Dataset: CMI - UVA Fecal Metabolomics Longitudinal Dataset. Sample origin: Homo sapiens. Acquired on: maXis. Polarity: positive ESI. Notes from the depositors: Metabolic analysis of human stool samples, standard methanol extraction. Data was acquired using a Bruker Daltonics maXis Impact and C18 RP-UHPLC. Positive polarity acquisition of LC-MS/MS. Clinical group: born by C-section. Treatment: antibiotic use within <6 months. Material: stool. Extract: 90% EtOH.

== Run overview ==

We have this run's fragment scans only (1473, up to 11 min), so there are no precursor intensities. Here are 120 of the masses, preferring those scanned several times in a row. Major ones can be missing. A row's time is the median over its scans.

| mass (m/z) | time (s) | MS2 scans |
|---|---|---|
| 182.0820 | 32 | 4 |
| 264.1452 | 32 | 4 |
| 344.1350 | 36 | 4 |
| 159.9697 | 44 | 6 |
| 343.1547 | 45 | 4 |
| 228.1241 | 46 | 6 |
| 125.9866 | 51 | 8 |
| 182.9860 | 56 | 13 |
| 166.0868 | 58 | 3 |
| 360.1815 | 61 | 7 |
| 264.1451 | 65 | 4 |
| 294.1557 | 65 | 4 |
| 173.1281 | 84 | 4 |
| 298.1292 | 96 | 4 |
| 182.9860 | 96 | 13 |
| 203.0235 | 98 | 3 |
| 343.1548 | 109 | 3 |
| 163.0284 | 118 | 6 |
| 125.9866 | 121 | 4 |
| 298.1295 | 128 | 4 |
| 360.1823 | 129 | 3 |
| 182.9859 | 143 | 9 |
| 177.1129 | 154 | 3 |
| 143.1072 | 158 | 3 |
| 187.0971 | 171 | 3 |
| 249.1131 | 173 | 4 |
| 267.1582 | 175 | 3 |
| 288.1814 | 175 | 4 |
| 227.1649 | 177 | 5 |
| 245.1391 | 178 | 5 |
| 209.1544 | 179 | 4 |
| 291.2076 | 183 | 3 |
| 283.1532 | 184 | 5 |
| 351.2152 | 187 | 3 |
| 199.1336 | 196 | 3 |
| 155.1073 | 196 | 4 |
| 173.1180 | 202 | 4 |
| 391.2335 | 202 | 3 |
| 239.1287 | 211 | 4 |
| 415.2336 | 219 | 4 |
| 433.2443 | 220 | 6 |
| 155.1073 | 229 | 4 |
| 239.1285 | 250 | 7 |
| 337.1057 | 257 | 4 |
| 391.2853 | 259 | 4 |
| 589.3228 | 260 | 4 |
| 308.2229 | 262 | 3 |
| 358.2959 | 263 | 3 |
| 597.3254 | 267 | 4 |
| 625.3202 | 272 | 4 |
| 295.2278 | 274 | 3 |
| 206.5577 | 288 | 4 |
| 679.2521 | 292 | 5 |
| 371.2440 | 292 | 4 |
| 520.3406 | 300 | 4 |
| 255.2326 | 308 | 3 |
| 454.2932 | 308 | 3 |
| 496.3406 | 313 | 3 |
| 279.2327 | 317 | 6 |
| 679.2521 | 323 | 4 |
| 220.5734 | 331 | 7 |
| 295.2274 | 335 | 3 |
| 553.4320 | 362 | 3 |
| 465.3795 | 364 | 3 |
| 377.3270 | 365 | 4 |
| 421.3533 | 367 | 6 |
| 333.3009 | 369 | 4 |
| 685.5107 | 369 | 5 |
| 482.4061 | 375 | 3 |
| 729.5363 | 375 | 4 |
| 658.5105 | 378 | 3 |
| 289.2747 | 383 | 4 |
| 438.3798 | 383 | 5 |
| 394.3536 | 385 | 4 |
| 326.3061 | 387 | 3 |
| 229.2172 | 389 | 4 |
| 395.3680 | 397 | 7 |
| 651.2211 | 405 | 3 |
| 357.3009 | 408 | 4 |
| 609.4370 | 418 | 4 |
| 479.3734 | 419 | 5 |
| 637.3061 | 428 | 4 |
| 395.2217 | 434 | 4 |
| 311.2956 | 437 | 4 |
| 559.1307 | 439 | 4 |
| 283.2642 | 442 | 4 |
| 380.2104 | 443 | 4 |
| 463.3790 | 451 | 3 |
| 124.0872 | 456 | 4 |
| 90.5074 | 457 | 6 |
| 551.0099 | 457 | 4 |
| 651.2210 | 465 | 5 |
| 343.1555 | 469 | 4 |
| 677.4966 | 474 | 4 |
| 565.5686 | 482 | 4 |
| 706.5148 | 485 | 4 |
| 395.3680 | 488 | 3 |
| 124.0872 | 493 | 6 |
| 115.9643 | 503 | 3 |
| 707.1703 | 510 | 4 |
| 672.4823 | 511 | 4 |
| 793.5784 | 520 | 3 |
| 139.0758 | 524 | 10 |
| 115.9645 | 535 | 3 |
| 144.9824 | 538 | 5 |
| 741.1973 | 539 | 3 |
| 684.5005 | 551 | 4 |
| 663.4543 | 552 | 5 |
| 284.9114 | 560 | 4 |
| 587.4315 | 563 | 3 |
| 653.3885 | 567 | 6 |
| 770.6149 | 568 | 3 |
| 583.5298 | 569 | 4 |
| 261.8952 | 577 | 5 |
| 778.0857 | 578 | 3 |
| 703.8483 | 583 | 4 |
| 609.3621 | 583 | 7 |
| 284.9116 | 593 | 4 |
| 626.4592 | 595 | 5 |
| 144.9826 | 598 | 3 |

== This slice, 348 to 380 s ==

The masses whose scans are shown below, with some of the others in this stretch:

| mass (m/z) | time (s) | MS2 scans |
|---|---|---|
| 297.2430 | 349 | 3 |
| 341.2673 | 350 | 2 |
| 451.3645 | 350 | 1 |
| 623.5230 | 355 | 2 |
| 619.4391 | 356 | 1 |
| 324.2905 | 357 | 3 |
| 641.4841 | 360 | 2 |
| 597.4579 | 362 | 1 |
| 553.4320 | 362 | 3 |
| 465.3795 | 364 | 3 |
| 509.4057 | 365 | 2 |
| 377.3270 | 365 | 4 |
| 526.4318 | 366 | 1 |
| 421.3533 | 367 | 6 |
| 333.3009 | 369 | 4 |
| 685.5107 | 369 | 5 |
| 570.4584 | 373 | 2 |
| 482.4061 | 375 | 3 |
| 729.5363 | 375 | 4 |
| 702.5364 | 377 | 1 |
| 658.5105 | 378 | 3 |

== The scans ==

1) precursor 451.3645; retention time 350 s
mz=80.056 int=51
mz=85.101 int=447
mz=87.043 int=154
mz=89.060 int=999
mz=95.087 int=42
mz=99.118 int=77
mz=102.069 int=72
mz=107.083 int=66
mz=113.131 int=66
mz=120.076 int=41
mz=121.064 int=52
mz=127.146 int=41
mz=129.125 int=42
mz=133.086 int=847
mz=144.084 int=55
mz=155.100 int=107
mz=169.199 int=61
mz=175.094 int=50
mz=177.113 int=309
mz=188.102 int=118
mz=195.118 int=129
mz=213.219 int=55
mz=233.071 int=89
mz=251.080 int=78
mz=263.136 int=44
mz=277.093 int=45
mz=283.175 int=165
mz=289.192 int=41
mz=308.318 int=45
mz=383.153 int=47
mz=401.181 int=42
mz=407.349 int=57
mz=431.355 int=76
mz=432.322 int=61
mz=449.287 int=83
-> Likely formula C24H50O7 ([M+H]+, ion C24H51O7+). A better scan would help confirm this. (p = 0.78).
Peaks: 283.175: C12H27O7+ loss of C12H24; 121.064: C8H9O+; 85.101: C6H13+
Possible structures for C24H50O7 [M+H]+ (probability): Hexaethylene glycol monododecyl ether, CCCCCCCCCCCCOCCOCCOCCOCCOCCOCCO, p=0.34; CCCCCCCCOCCOCCOCCOCCOCCOCCCCCCO, p=0.06; not listed, p=0.60

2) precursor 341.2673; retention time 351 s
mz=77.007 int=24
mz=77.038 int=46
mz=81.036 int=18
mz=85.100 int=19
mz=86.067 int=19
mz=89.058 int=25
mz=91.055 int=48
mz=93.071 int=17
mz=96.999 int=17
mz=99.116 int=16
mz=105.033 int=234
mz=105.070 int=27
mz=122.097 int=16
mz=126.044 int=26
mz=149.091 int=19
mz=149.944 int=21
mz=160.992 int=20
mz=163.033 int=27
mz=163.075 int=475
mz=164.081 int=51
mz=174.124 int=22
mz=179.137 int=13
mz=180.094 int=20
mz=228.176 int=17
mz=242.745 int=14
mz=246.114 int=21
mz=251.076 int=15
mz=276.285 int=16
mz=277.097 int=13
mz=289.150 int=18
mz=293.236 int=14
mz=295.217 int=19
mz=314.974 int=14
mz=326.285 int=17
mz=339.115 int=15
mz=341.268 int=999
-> Best ion formula, uncertain: C18H38NaO4+. This ion alone may not settle the call.

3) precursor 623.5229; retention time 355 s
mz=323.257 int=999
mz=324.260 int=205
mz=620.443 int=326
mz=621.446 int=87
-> Composition C36H72NaO6+; not identified further. (p = 0.97) Class: Fatty Acyls.

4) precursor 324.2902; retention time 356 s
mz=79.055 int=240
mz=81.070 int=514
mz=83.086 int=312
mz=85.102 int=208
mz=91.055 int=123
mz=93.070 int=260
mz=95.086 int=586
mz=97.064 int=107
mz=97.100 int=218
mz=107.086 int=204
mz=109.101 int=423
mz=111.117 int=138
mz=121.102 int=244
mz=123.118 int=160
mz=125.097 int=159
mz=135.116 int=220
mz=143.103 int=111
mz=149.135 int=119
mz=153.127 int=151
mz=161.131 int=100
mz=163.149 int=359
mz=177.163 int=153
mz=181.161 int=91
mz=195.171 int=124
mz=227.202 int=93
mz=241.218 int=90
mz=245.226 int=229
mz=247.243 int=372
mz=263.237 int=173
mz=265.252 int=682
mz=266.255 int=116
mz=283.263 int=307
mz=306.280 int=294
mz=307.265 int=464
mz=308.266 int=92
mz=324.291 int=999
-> Composition C20H38NO2+; not identified further. (p = 1.00).
Peaks: 324.291: precursor; 307.265: C20H35O2+ loss of NH3; 306.280: C20H36NO+ loss of H2O; 283.263: C18H35O2+ loss of C2H3N; 265.252: C18H33O+ loss of C2H5NO; 263.237: C18H31O+ loss of C2H7NO; 247.243: C18H31+ loss of C2H7NO2; 245.226: C18H29+; 227.202: C14H27O2+ loss of C6H11N; 177.163: C13H21+ loss of C7H17NO2; 163.149: C12H19+ loss of C8H19NO2; 153.127: C10H17O+ loss of C10H21NO; 135.116: C10H15+ loss of C10H23NO2; 125.097: C8H13O+ loss of C12H25NO; 123.118: C9H15+; 121.102: C9H13+; 111.117: C8H15+; 109.101: C8H13+; 107.086: C8H11+; 97.064: C6H9O+; 95.086: C7H11+; 93.070: C7H9+; 91.055: C7H7+; 85.102: C6H13+; 83.086: C6H11+; 81.070: C6H9+; 79.055: C6H7+

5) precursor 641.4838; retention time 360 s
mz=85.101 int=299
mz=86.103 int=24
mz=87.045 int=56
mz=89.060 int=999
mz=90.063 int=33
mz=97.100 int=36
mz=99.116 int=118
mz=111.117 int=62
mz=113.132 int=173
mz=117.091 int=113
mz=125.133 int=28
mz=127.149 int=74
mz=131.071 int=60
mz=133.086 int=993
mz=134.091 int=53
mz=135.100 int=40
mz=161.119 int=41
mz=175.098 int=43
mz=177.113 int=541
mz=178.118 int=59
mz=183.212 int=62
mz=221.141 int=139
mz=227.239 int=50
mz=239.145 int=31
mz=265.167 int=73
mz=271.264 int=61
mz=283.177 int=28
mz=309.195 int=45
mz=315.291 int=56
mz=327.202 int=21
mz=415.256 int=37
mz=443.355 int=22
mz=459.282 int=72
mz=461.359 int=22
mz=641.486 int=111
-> Tentatively C13-Alcohol-10-ethoxylate, CCCCCCCCCCCCCOCCOCCOCCOCCOCCOCCOCCOCCOCCOCCO or a related isomer (C33H68O11, [M+H]+). (p = 0.51). Class: Organooxygen compounds.
Peaks: 641.486: precursor; 459.282: C20H43O11+ loss of C13H26; 315.291: C19H39O3+; 271.264: C17H35O2+; 183.212: C13H27+; 177.113: C8H17O4+; 175.098: C8H15O4+; 133.086: C6H13O3+; 131.071: C6H11O3+; 127.149: C9H19+; 117.091: C6H13O2+; 113.132: C8H17+; 111.117: C8H15+; 99.116: C7H15+; 89.060: C4H9O2+; 87.045: C4H7O2+; 85.101: C6H13+
Possible structures for C33H68O11 [M+H]+ (probability): C13-Alcohol-10-ethoxylate, CCCCCCCCCCCCCOCCOCCOCCOCCOCCOCCOCCOCCOCCOCCO, p=0.34; CC(C)CCCCCCCCCCOCCOCCOCCOCCOCCOCCOCCOCCOCCOCCO, p=0.03; not listed, p=0.63

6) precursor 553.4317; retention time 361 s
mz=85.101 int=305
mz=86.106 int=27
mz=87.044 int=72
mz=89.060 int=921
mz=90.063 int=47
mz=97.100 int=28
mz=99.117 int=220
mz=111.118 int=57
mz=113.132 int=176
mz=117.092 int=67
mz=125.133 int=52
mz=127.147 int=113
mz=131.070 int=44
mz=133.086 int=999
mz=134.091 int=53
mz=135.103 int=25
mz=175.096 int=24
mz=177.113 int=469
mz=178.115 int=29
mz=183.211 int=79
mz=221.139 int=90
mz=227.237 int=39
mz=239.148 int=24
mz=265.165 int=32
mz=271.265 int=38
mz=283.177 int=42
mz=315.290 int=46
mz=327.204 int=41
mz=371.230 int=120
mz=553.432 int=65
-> Likely formula C29H60O9 ([M+H]+, ion C29H61O9+). (p = 0.96). Class: Organooxygen compounds.
Peaks: 553.432: precursor; 371.230: C16H35O9+ loss of C13H26; 315.290: C19H39O3+; 283.177: C12H27O7+; 221.139: C10H21O5+; 183.211: C13H27+; 177.113: C8H17O4+; 133.086: C6H13O3+; 131.070: C6H11O3+; 127.147: C9H19+; 125.133: C9H17+; 117.092: C6H13O2+; 113.132: C8H17+; 111.118: C8H15+; 99.117: C7H15+; 89.060: C4H9O2+; 87.044: C4H7O2+; 85.101: C6H13+
Possible structures for C29H60O9 [M+H]+ (probability): CCCCCCCCCCCCCOCCOCCOCCOCCOCCOCCOCCOCCO, p=0.36; CC(C)CCCCCCCCCCOCCOCCOCCOCCOCCOCCOCCOCCO, p=0.05; not listed, p=0.59

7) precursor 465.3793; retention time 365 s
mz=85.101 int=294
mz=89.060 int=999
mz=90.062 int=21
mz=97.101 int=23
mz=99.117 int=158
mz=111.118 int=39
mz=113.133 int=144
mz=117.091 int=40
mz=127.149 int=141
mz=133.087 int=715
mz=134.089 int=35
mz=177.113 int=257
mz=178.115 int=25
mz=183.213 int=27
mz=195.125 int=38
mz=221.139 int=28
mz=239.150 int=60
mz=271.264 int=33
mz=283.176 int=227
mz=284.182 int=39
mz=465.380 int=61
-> Likely formula C25H52O7 ([M+H]+, ion C25H53O7+). (p = 0.99).
Peaks: 465.380: precursor; 283.176: C12H27O7+ loss of C13H26; 239.150: C10H23O6+; 127.149: C9H19+; 117.091: C6H13O2+; 113.133: C8H17+; 99.117: C7H15+; 85.101: C6H13+

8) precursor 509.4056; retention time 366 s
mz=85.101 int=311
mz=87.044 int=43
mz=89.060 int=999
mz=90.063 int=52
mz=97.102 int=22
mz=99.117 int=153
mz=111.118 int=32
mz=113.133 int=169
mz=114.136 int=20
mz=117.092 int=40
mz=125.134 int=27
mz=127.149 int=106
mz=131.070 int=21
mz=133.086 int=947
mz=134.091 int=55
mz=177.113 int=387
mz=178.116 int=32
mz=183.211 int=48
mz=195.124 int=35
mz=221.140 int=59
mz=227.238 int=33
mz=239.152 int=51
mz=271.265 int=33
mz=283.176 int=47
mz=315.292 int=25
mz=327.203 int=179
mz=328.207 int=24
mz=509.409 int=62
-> Likely formula C27H56O8 ([M+H]+, ion C27H57O8+). (p = 0.99). Class: Organooxygen compounds.
Peaks: 509.409: precursor; 327.203: C14H31O8+ loss of C13H26; 283.176: C12H27O7+; 183.211: C13H27+; 127.149: C9H19+; 113.133: C8H17+; 99.117: C7H15+; 87.044: C4H7O2+; 85.101: C6H13+
Possible structures for C27H56O8 [M+H]+ (probability): CCCCCCCCCCCCCOCCOCCOCCOCCOCCOCCOCCO, p=0.13; CC(C)CCCCCCCCCCOCCOCCOCCOCCOCCOCCOCCO, p=0.09; not listed, p=0.78

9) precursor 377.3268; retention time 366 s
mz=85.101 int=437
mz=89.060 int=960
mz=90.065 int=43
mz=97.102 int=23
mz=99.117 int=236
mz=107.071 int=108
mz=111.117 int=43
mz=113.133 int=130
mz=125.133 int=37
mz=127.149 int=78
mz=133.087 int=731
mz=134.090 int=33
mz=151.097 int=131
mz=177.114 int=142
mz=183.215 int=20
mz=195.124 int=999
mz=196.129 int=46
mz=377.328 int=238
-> Likely formula C21H44O5 ([M+H]+, ion C21H45O5+). (p = 1.00). Class: Organooxygen compounds.
Peaks: 377.328: precursor; 195.124: C8H19O5+ loss of C13H26; 151.097: C6H15O4+; 127.149: C9H19+; 113.133: C8H17+; 111.117: C8H15+; 107.071: C4H11O3+; 99.117: C7H15+; 85.101: C6H13+
Possible structures for C21H44O5 [M+H]+ (probability): 2-[2-[2-(2-tridecoxyethoxy)ethoxy]ethoxy]ethanol, CCCCCCCCCCCCCOCCOCCOCCOCCO, p=0.43; 2-[2-[2-[2-(11-methyldodecoxy)ethoxy]ethoxy]ethoxy]ethanol, CC(C)CCCCCCCCCCOCCOCCOCCOCCO, p=0.05; not listed, p=0.52

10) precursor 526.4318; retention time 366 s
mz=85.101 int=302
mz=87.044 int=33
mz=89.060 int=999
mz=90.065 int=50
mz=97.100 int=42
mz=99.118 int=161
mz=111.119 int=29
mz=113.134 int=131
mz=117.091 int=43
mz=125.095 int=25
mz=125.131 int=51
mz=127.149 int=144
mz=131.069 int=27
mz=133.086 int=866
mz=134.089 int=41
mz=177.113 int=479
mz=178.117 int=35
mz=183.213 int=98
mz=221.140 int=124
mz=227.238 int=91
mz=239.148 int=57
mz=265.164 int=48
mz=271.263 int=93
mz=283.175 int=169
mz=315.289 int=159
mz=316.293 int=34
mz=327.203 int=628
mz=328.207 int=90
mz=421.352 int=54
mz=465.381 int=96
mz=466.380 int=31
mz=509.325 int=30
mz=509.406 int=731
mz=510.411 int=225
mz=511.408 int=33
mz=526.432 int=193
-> Comes out with scan 8, and together they fit one molecule, C27H56O8, as [M+H]+ there and [M+NH4]+ here. The ion is then C27H60NO8+.
Peaks: 526.432: precursor; 509.406: C27H57O8+ loss of NH3; 465.381: C25H53O7+ loss of C2H7NO; 421.352: C23H49O6+ loss of C4H11NO2; 327.203: C14H31O8+ loss of C13H29N; 283.175: C12H27O7+; 271.263: C17H35O2+; 227.238: C15H31O+; 127.149: C9H19+; 117.091: C6H13O2+; 99.118: C7H15+; 85.101: C6H13+
Possible structures for C27H56O8 [M+NH4]+ (probability): CCCCCCCCCCCCCOCCOCCOCCOCCOCCOCCOCCO, p=0.23; CC(C)CCCCCCCCCCOCCOCCOCCOCCOCCOCCOCCO, p=0.16; not listed, p=0.61

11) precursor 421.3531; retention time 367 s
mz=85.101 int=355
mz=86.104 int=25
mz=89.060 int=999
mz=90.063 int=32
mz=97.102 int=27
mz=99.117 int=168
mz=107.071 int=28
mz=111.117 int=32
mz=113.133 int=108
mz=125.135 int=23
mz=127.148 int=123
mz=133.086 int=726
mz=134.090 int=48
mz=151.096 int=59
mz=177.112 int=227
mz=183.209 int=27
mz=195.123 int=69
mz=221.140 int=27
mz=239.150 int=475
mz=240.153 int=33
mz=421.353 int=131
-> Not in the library, but it fragments like Laureth-5 (CCCCCCCCCCCCOCCOCCOCCOCCOCCO) offset by +14.0157 = +CH2. So [M+H]+ of C23H48O6. Likely change: one more CH2 (methylated form or homolog). The scaffold is a hypothesis.
Peaks: 421.353: precursor; 239.150: C10H23O6+ loss of C13H26; 195.123: C8H19O5+; 151.096: C6H15O4+; 127.148: C9H19+; 113.133: C8H17+; 111.117: C8H15+; 99.117: C7H15+; 97.102: C7H13+; 85.101: C6H13+

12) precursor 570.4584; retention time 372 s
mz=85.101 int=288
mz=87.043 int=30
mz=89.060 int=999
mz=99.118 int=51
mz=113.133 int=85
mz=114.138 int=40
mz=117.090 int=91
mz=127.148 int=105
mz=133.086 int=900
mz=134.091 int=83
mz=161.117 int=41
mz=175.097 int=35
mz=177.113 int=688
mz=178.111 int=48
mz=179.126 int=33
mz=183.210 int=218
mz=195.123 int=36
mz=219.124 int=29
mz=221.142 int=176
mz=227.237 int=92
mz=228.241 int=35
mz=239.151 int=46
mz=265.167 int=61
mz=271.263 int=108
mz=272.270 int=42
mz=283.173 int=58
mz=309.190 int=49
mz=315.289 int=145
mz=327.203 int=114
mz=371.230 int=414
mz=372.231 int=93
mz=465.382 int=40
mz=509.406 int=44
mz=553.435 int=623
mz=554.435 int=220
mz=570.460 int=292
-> Likely formula C29H60O9 ([M+NH4]+, ion C29H64NO9+). (p = 0.97). Class: Organooxygen compounds.
Peaks: 570.460: precursor; 553.435: C29H61O9+ loss of NH3; 509.406: C27H57O8+ loss of C2H7NO; 371.230: C16H35O9+ loss of C13H29N; 327.203: C14H31O8+; 309.190: C14H29O7+; 271.263: C17H35O2+; 227.237: C15H31O+; 221.142: C13H19NO2+•; 177.113: C8H17O4+; 133.086: C6H13O3+; 127.148: C9H19+; 117.090: C6H13O2+; 113.133: C8H17+; 99.118: C7H15+; 89.060: C4H9O2+; 85.101: C6H13+
Possible structures for C29H60O9 [M+NH4]+ (probability): CCCCCCCCCCCCCOCCOCCOCCOCCOCCOCCOCCOCCO, p=0.28; CC(C)CCCCCCCCCCOCCOCCOCCOCCOCCOCCOCCOCCO, p=0.10; not listed, p=0.62

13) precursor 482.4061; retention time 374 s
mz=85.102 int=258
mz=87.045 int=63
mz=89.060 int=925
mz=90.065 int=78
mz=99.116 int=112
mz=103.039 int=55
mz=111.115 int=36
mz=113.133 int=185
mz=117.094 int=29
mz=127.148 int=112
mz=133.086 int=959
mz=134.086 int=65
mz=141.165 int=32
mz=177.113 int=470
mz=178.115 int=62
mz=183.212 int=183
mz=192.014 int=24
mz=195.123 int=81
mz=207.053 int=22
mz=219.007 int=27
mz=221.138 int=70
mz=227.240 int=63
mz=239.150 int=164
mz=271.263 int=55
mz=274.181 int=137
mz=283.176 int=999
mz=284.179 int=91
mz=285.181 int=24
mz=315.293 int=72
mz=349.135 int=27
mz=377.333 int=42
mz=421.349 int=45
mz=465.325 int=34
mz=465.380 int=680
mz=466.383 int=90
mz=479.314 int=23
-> Likely formula C25H52O7 ([M+NH4]+, ion C25H56NO7+). (p = 0.98).
Peaks: 465.380: C25H53O7+ loss of NH3; 283.176: C12H27O7+ loss of C13H29N; 239.150: C10H23O6+; 195.123: C8H19O5+; 183.212: C13H27+; 127.148: C9H19+; 113.133: C8H17+; 103.039: C4H7O3+; 99.116: C7H15+; 85.102: C6H13+

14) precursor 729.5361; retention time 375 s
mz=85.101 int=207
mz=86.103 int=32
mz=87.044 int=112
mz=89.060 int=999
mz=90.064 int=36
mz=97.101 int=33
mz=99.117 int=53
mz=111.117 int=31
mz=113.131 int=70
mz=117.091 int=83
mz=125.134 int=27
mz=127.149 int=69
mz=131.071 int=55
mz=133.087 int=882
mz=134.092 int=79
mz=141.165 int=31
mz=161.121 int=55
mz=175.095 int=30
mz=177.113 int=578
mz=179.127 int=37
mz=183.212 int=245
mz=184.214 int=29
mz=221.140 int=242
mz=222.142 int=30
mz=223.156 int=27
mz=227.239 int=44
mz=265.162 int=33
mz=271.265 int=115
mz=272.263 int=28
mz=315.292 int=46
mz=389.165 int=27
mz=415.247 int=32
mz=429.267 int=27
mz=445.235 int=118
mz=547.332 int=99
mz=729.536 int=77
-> Tentatively CCCCCCCCCCCCCOCCOCCOCCOCCOCCOCCOCCOCCOCCOCCOCCOCCO or a related isomer (C37H76O13, [M+H]+). (p = 0.51). Class: Organooxygen compounds.
Peaks: 729.536: precursor; 547.332: C24H51O13+ loss of C13H26; 271.265: C17H35O2+; 221.140: C10H21O5+; 183.212: C13H27+; 177.113: C8H17O4+; 133.087: C6H13O3+; 131.071: C6H11O3+; 127.149: C9H19+; 117.091: C6H13O2+; 99.117: C7H15+; 89.060: C4H9O2+; 87.044: C4H7O2+; 85.101: C6H13+
Possible structures for C37H76O13 [M+H]+ (probability): CCCCCCCCCCCCCOCCOCCOCCOCCOCCOCCOCCOCCOCCOCCOCCOCCO, p=0.36; CC(C)CCCCCCCCCCOCCOCCOCCOCCOCCOCCOCCOCCOCCOCCOCCOCCO, p=0.06; CCCCCCC(CCCCC)COCCOCCOCCOCCOCCOCCOCCOCCOCCOCCOCCOCCO, p=0.05; CCCCCCCC(CCCCC)OCCOCCOCCOCCOCCOCCOCCOCCOCCOCCOCCOCCO, p=0.04; not listed, p=0.49

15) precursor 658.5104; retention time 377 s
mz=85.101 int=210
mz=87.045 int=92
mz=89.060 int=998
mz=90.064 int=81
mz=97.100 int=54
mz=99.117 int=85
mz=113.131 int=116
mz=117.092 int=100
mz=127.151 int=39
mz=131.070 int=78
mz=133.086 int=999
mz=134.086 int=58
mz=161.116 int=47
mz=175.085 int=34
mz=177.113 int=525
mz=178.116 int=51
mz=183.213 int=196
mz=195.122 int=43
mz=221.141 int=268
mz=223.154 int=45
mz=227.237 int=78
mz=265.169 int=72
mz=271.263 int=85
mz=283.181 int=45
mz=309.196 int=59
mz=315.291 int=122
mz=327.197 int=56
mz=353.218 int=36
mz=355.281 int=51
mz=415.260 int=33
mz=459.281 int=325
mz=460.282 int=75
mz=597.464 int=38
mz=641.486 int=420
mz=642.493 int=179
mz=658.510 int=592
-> Composition C33H72NO11+; not identified further. (p = 0.99). Class: Organooxygen compounds.
Peaks: 658.510: precursor; 641.486: C33H69O11+ loss of NH3; 459.281: C20H43O11+ loss of C13H29N; 327.197: C21H27O3+; 315.291: C19H39O3+; 271.263: C17H35O2+; 227.237: C15H31O+; 223.154: C10H23O5+; 221.141: C13H19NO2+•; 195.122: C8H19O5+; 177.113: C8H17O4+; 133.086: C6H13O3+; 131.070: C6H11O3+; 117.092: C6H13O2+; 99.117: C7H15+; 89.060: C4H9O2+; 87.045: C4H7O2+; 85.101: C6H13+

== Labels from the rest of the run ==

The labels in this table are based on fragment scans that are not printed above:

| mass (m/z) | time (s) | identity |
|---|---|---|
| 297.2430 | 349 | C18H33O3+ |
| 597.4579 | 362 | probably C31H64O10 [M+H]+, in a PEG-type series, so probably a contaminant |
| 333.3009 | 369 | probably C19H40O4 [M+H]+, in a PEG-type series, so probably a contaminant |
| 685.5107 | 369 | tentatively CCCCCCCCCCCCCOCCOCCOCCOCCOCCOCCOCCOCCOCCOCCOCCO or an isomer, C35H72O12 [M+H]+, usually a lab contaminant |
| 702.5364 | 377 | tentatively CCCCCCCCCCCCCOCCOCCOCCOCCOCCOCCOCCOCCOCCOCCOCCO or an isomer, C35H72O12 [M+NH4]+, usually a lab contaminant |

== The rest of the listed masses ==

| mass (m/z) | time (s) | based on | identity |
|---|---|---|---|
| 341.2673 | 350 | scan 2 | tentatively C18H38NaO4+ |
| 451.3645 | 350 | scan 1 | probably C24H50O7 [M+H]+ |
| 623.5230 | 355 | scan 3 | C36H72NaO6+ |
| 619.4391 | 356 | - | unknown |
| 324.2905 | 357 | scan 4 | C20H38NO2+ |
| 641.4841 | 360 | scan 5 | tentatively C13-Alcohol-10-ethoxylate or an isomer, C33H68O11 [M+H]+, usually a lab contaminant |
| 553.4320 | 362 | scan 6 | probably C29H60O9 [M+H]+, in a PEG-type series, so probably a contaminant |
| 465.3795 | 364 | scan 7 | probably C25H52O7 [M+H]+, in a PEG-type series, so probably a contaminant |
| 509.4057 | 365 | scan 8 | probably C27H56O8 [M+H]+, in a PEG-type series, so probably a contaminant |
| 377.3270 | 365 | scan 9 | probably C21H44O5 [M+H]+, in a PEG-type series, so probably a contaminant |
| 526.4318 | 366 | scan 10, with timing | probably [M+NH4]+ of the molecule that gives 509.4057 (C27H56O8), in a PEG-type series, so probably a contaminant |
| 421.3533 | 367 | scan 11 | probably C23H48O6 [M+H]+, in a PEG-type series, so probably a contaminant |
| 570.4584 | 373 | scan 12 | probably C29H60O9 [M+NH4]+, in a PEG-type series, so probably a contaminant |
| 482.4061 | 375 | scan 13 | probably C25H52O7 [M+NH4]+, in a PEG-type series, so probably a contaminant |
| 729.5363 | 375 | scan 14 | tentatively CCCCCCCCCCCCCOCCOCCOCCOCCOCCOCCOCCOCCOCCOCCOCCOCCO or an isomer, C37H76O13 [M+H]+, usually a lab contaminant |
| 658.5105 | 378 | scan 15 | C33H72NO11+ |

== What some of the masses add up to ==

- At 365 s, 2 masses probably come from one molecule, C27H56O8, in a PEG-type series, so probably a contaminant: 509.4057 [M+H]+ and 526.4318 [M+NH4]+.